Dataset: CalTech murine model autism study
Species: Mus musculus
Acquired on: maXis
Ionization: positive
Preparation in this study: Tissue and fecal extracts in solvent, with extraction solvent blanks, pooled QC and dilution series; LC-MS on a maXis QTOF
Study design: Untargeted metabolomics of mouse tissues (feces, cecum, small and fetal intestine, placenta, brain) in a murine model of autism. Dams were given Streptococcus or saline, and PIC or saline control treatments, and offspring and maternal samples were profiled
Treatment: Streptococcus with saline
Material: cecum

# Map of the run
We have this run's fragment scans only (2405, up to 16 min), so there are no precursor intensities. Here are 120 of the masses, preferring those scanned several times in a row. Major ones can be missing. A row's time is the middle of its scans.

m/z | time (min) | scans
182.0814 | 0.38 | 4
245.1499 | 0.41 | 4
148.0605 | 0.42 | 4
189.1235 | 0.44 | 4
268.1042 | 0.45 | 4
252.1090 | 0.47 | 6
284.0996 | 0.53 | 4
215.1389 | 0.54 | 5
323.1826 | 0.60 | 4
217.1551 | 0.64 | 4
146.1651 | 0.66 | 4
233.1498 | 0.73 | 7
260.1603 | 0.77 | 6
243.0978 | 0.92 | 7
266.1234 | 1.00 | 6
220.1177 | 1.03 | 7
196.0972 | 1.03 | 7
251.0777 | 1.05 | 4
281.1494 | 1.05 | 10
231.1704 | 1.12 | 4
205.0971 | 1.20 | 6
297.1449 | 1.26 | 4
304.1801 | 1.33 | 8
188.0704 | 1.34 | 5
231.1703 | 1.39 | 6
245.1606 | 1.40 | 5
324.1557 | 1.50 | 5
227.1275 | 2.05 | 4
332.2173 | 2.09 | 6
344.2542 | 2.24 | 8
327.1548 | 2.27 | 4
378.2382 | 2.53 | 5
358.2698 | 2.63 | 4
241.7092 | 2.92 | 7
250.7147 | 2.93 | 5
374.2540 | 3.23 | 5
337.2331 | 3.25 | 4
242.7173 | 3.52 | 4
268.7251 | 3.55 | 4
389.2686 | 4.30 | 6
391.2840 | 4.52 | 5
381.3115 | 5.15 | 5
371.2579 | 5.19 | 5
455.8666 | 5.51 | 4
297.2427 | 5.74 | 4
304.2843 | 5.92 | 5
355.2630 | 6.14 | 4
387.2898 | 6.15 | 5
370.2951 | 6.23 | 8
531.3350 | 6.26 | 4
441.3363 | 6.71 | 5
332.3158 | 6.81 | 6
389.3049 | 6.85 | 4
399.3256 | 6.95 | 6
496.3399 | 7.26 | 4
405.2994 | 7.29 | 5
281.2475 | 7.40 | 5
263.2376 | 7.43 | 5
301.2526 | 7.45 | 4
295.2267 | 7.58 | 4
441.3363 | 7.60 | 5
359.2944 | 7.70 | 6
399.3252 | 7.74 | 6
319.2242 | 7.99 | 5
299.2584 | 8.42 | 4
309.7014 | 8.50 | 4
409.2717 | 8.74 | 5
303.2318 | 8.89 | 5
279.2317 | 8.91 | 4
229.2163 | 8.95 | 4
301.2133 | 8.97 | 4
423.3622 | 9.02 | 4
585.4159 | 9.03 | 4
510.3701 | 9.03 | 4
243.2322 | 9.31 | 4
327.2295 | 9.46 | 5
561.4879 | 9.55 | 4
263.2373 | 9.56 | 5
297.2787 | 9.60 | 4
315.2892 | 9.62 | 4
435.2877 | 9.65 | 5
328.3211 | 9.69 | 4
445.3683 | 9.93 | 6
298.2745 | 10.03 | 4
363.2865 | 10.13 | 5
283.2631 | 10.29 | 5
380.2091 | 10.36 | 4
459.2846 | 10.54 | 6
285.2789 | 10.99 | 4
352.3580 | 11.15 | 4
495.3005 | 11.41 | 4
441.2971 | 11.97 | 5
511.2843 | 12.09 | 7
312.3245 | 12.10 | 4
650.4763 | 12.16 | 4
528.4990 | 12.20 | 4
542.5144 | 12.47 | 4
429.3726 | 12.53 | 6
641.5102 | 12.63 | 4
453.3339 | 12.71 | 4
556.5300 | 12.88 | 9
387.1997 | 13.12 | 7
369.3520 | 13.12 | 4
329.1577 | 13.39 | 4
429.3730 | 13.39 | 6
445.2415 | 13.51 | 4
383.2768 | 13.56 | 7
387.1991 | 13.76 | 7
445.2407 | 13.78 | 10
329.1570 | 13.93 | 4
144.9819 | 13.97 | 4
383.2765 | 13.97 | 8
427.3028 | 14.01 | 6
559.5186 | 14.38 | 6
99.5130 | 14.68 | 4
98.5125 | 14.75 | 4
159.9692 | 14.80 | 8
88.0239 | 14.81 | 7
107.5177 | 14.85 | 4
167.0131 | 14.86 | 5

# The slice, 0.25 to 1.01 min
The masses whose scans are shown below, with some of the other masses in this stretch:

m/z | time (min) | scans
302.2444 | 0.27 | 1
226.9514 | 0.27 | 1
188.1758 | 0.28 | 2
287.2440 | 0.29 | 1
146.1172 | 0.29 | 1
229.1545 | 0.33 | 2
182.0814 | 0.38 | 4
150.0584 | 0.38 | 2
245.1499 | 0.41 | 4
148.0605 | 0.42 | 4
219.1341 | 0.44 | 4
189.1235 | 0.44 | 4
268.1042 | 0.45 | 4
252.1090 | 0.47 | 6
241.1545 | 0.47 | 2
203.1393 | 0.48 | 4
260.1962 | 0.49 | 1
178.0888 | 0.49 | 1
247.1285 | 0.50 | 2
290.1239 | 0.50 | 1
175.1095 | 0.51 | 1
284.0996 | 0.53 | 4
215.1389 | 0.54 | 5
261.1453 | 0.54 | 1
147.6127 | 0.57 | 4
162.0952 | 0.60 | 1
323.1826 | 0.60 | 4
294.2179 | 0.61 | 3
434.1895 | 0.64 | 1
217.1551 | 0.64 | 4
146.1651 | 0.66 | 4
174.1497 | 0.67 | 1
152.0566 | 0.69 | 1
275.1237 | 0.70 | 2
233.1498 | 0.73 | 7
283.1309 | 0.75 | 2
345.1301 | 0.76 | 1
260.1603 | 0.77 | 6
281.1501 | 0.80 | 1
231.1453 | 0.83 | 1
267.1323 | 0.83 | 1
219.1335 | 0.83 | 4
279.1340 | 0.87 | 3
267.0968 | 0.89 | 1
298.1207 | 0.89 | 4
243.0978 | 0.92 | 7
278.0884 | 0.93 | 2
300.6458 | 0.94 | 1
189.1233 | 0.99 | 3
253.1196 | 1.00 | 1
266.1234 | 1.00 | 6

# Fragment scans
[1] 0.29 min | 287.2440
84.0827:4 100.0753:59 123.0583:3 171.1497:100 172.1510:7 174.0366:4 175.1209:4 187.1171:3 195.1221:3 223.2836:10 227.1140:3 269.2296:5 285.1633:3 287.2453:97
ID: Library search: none. Ranked ion formulas (unconfirmed): C14H31N4O2+ 0.39. Low-mass fragments fit 171.1497 C9H19N2O+.

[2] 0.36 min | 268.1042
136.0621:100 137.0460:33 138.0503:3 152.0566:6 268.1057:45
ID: Likely Adenosine, Nc1ncnc2c1ncn2C1OC(CO)C(O)C1O (C10H13N5O4, [M+H]+). Class: Purine nucleosides.
Chance of each structure for C10H13N5O4 [M+H]+:
  Adenosine, Nc1ncnc2c1ncn2C1OC(CO)C(O)C1O 89%
  not listed 11%
Peaks:
  136.0621 C5H6N5+ protonated adenine
  137.0460 C5H5N4O+
  152.0566 C5H6N5O+
  268.1057 C10H14N5O4+ (precursor)

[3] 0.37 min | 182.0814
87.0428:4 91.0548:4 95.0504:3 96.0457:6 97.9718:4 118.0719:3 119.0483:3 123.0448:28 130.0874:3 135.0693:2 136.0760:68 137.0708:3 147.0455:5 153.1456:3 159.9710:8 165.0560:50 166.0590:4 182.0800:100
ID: [M+H]+ of C9H11NO3: Tyrosine, NC(Cc1ccc(O)cc1)C(=O)O. Class: Carboxylic acids and derivatives. A better scan would help confirm this.
Chance of each structure for C9H11NO3 [M+H]+:
  Tyrosine, NC(Cc1ccc(O)cc1)C(=O)O 91%
  not listed 9%
Peaks:
  91.0548 C7H7+ benzyl/tropylium
  119.0483 C8H7O+ loss of CH5NO2
  123.0448 C7H7O2+ loss of C2H5NO
  136.0760 C8H10NO+ tyrosine immonium
  182.0800 C9H12NO3+ (precursor)

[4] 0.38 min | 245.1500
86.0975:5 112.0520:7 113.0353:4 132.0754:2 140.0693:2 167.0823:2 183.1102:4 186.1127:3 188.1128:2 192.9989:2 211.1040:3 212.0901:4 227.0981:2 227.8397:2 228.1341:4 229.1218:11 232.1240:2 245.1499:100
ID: Best ion formula, uncertain: C11H21N2O4+.

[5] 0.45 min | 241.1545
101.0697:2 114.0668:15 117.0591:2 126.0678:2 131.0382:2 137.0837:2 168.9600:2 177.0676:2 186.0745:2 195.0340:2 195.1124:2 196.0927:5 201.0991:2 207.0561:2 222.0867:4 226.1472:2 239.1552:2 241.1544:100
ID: Best ion formula, uncertain: C12H21N2O3+.

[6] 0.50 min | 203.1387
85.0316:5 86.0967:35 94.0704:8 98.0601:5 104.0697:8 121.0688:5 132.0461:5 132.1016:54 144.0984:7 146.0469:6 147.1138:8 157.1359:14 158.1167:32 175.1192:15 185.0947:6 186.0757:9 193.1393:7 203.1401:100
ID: Likely formula C9H18N2O3 ([M+H]+, ion C9H19N2O3+). Class: Carboxylic acids and derivatives.
Chance of each structure for C9H18N2O3 [M+H]+:
  Ala-Ile, CCC(C)C(NC(=O)C(C)N)C(=O)O 21%
  Ala-Leu, CC(C)CC(NC(=O)C(C)N)C(=O)O 18%
  not listed 61%
Peaks:
  86.0967 C5H12N+
  98.0601 C5H8NO+
  132.1016 C6H14NO2+ loss of C3H5NO
  147.1138 C6H15N2O2+ loss of C3H4O
  158.1167 C8H16NO2+ loss of CH3NO
  203.1401 C9H19N2O3+ (precursor)

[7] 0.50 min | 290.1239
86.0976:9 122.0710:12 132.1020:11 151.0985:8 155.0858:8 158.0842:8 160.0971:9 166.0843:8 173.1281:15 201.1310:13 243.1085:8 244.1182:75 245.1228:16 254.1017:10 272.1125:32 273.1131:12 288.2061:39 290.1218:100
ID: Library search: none. Formula: undetermined. Neutral losses: CH2O2 to 244.1182. Low-mass fragments fit 160.0971 C7H14NO3+, 132.1020 C6H14NO2+, 122.0710 C6H8N3+.

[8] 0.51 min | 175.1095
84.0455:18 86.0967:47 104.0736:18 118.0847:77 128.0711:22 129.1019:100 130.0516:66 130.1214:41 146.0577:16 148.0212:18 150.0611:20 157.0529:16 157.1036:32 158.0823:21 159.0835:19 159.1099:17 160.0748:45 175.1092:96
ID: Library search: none. Formula: undetermined. Neutral losses: NH3 to 158.0823, C2H7N to 130.0516, C3H9NO2 to 84.0455. Low-mass fragments fit 128.0711 C6H10NO2+, 86.0967 C5H12N+. Often a marker: 86.0967 (leucine or isoleucine immonium); isomers are possible.

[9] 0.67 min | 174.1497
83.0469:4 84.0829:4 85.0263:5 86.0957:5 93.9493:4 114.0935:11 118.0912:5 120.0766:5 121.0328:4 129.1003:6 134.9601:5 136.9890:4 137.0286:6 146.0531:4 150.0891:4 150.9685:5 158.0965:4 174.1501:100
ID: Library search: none. Formula: undetermined. Low-mass fragments fit 86.0957 C5H12N+. Often a marker: 86.0957 (leucine or isoleucine immonium); isomers are possible.

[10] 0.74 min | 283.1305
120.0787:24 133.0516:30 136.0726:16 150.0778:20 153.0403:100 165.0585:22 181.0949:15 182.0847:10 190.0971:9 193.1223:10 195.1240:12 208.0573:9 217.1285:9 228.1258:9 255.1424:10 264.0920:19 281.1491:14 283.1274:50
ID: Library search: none. Formula: undetermined.

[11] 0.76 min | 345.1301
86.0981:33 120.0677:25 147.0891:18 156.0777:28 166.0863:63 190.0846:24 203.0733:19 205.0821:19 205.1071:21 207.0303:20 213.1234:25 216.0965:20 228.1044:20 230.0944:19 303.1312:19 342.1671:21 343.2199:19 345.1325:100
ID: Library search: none. Formula: undetermined.

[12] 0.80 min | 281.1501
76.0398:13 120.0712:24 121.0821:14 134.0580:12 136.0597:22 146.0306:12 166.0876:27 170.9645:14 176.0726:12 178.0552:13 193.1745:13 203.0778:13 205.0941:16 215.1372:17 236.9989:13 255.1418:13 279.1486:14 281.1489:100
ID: Best ion formula, uncertain: C14H21N2O4+. The call may need more than this one scan.

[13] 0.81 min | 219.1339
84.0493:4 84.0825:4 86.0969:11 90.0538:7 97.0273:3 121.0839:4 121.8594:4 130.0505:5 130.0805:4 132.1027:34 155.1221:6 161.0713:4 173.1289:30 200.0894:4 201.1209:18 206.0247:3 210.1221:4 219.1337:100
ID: Tentatively Serylleucine, CC(C)CC(NC(=O)C(N)CO)C(=O)O or a related isomer (C9H18N2O4, [M+H]+).
Chance of each structure for C9H18N2O4 [M+H]+:
  Serylleucine, CC(C)CC(NC(=O)C(N)CO)C(=O)O 22%
  CC(C)CC(NC(=O)C(O)CN)C(=O)O 9%
  not listed 69%
Peaks:
  86.0969 C5H12N+
  130.0505 C5H8NO3+ loss of C4H11NO
  132.1027 C6H14NO2+ loss of C3H5NO2
  173.1289 C8H17N2O2+ loss of CH2O2
  219.1337 C9H19N2O4+ (precursor)

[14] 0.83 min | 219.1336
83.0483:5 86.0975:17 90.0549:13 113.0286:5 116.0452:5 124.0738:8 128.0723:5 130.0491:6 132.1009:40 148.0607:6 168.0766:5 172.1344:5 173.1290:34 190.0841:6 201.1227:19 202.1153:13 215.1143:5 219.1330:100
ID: Likely formula C9H18N2O4 ([M+H]+, ion C9H19N2O4+).

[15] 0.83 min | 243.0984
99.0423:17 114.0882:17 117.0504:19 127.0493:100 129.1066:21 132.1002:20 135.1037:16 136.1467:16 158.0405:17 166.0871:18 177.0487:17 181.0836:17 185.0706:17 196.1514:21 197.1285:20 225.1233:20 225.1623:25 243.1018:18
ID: Best ion formula, uncertain: C10H15N2O5+. A better scan would help confirm this.

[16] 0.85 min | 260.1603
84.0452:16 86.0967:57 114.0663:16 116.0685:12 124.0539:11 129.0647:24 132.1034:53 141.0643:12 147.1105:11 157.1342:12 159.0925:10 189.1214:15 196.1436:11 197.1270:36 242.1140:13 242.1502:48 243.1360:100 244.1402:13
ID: Likely formula C11H21N3O4 ([M+H]+, ion C11H22N3O4+).

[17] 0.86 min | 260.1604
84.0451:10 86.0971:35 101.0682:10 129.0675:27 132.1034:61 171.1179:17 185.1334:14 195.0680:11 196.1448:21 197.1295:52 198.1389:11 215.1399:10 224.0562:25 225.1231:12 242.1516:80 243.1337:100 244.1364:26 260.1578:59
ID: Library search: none. Formula: undetermined. Neutral losses: NH3 to 243.1337, H2O + NH3 to 225.1231, CH2O2 + H2O to 196.1448. Low-mass fragments fit 86.0971 C5H12N+, 84.0451 C4H6NO+. Often a marker: 86.0971 (leucine or isoleucine immonium); isomers are possible.

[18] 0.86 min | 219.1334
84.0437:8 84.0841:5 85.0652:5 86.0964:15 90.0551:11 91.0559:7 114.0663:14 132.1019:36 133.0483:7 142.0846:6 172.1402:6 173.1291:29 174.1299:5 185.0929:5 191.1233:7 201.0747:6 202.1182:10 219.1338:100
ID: Likely formula C9H18N2O4 ([M+H]+, ion C9H19N2O4+). Class: Carboxylic acids and derivatives.
Chance of each structure for C9H18N2O4 [M+H]+:
  Serylleucine, CC(C)CC(NC(=O)C(N)CO)C(=O)O 13%
  CC(C)CC(NC(=O)C(O)CN)C(=O)O 10%
  Ser-Ile, CCC(C)C(NC(=O)C(N)CO)C(=O)O 4%
  not listed 73%
Peaks:
  84.0437 C4H6NO+
  85.0652 C5H9O+
  86.0964 C5H12N+
  90.0551 C3H8NO2+
  132.1019 C6H14NO2+ loss of C3H5NO2
  173.1291 C8H17N2O2+ loss of CH2O2
  185.0929 C8H13N2O3+
  219.1338 C9H19N2O4+ (precursor)

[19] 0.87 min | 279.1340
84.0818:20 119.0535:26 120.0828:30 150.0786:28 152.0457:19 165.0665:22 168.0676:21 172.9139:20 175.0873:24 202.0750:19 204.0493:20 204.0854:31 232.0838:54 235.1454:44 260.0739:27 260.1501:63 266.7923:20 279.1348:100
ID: Best ion formula, uncertain: C14H19N2O4+. The call may need more than this one scan.

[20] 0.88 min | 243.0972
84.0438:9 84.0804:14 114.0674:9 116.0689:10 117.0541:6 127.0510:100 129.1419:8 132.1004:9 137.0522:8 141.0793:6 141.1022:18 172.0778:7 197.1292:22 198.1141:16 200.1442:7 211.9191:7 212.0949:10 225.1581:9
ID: Likely formula C10H14N2O5 ([M+H]+, ion C10H15N2O5+). A better scan would help confirm this.
Chance of each structure for C10H14N2O5 [M+H]+:
  Thymidine, Cc1cn(C2CC(O)C(CO)O2)c(=O)[nH]c1=O 32%
  Cc1cn(CC2COC(CO)O2)c(=O)[nH]c1=O 5%
  Cc1cn(C2OCC(O)C2CO)c(=O)nc1O 4%
  Cc1cn(C2OCC(CO)C2O)c(=O)[nH]c1=O 3%
  Cc1cn(C2COC(CO)OC2)c(=O)[nH]c1=O 3%
  not listed 53%
Peaks:
  84.0438 C4H6NO+
  84.0804 C5H10N+
  117.0541 C5H9O3+
  127.0510 C5H7N2O2+
  141.1022 C7H13N2O+

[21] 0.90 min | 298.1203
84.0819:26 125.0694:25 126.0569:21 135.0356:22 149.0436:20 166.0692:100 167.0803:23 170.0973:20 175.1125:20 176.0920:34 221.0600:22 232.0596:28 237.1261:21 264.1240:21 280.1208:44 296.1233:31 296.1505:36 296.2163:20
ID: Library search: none. Formula: undetermined. Low-mass fragments fit 170.0973 C12H12N+.

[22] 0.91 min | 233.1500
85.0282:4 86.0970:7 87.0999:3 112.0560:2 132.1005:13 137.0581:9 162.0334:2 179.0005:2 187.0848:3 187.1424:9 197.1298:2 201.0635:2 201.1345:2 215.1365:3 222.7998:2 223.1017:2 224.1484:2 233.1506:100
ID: Best ion formula, uncertain: C10H21N2O4+. A better scan would help confirm this.

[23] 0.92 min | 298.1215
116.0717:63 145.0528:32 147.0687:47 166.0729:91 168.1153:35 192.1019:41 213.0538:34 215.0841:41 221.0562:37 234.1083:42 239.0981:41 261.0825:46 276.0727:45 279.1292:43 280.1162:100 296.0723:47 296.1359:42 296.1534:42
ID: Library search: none. Formula: undetermined.

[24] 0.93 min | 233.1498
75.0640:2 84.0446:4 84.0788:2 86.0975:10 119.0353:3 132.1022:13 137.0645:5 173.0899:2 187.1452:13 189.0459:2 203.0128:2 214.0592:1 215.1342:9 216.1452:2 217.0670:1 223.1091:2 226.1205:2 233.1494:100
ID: Likely formula C10H20N2O4 ([M+H]+, ion C10H21N2O4+).

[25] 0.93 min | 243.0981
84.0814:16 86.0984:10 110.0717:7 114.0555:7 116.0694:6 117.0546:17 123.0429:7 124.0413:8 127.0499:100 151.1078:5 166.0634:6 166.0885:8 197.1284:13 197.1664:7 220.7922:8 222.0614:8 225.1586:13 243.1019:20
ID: Likely formula C10H14N2O5 ([M+H]+, ion C10H15N2O5+).
Peaks:
  84.0814 C5H10N+
  114.0555 C5H8NO2+
  117.0546 C5H9O3+
  127.0499 C5H7N2O2+

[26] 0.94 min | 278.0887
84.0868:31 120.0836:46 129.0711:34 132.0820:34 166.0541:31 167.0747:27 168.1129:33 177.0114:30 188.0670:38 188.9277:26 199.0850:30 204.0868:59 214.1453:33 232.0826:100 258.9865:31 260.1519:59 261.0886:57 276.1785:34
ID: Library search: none. Formula: undetermined. Neutral losses: CH2O2 to 232.0826. Low-mass fragments fit 168.1129 C8H14N3O+.

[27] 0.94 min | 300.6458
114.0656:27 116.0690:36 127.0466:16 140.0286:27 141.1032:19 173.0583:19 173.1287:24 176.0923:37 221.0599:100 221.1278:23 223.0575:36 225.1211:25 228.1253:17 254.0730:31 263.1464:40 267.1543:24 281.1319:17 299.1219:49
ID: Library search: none. Formula: undetermined.

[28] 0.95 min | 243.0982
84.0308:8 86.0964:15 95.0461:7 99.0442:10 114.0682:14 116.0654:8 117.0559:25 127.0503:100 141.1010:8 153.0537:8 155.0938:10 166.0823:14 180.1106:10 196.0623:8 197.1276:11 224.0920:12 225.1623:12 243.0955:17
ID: Likely formula C10H14N2O5 ([M+H]+, ion C10H15N2O5+).
Chance of each structure for C10H14N2O5 [M+H]+:
  Thymidine, Cc1cn(C2CC(O)C(CO)O2)c(=O)[nH]c1=O 26%
  not listed 74%
Peaks:
  86.0964 C5H12N+
  99.0442 C5H7O2+
  127.0503 C5H7N2O2+
  243.0955 C10H15N2O5+ (precursor)

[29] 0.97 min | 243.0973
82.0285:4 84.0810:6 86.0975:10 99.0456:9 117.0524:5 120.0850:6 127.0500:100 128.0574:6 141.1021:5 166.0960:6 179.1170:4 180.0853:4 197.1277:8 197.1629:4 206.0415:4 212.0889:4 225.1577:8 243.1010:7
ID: Likely formula C10H14N2O5 ([M+H]+, ion C10H15N2O5+).
Chance of each structure for C10H14N2O5 [M+H]+:
  Thymidine, Cc1cn(C2CC(O)C(CO)O2)c(=O)[nH]c1=O 35%
  Cc1cn(CC2COC(CO)O2)c(=O)[nH]c1=O 6%
  Cc1cn(C2OCC(O)C2CO)c(=O)nc1O 4%
  Cc1cn(C2OCC(CO)C2O)c(=O)[nH]c1=O 3%
  Cc1cn(C2COC(CO)OC2)c(=O)[nH]c1=O 3%
  not listed 49%
Peaks:
  84.0810 C5H10N+
  127.0500 C5H7N2O2+
  141.1021 C7H13N2O+

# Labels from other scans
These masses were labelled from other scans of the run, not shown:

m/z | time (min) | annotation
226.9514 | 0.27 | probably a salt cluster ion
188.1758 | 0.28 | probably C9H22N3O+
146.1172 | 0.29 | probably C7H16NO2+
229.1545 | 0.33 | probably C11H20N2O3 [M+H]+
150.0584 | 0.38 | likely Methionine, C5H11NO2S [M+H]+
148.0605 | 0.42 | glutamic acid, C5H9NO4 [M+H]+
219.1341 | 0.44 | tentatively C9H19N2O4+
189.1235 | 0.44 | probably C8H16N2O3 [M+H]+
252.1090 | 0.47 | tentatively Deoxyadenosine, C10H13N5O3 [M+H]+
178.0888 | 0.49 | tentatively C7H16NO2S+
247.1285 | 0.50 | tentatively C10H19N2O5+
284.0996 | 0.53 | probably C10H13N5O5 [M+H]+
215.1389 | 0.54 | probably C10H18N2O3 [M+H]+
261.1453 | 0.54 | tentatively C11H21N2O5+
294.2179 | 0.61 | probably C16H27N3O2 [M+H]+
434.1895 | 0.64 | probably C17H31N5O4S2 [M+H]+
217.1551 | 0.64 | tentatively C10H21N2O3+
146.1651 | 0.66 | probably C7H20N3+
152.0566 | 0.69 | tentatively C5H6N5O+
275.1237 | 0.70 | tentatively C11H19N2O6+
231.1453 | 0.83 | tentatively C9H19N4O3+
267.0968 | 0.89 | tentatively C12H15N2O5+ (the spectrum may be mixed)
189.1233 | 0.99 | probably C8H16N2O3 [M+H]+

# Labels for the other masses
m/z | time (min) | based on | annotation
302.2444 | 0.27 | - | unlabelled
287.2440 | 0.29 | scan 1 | unlabelled
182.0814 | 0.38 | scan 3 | likely Tyrosine, C9H11NO3 [M+H]+
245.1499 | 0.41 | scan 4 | tentatively C11H21N2O4+
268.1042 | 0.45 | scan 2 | likely Adenosine, C10H13N5O4 [M+H]+
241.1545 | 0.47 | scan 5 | tentatively C12H21N2O3+
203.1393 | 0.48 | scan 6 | probably C9H18N2O3 [M+H]+
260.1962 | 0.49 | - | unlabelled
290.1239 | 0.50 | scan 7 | unlabelled
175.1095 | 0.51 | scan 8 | unlabelled
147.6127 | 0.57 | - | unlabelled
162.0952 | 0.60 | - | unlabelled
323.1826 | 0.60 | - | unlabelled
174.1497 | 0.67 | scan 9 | unlabelled
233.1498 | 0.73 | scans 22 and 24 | probably C10H20N2O4 [M+H]+
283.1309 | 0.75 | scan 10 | unlabelled
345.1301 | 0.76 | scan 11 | unlabelled
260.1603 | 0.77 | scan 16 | probably C11H21N3O4 [M+H]+
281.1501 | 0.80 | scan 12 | tentatively C14H21N2O4+
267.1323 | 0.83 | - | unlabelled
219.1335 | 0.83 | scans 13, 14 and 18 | tentatively Serylleucine or an isomer, C9H18N2O4 [M+H]+
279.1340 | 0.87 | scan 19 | tentatively C14H19N2O4+
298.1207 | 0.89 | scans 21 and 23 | unlabelled
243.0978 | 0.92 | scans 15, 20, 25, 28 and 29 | probably C10H14N2O5 [M+H]+
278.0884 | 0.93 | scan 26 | unlabelled
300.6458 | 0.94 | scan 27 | unlabelled
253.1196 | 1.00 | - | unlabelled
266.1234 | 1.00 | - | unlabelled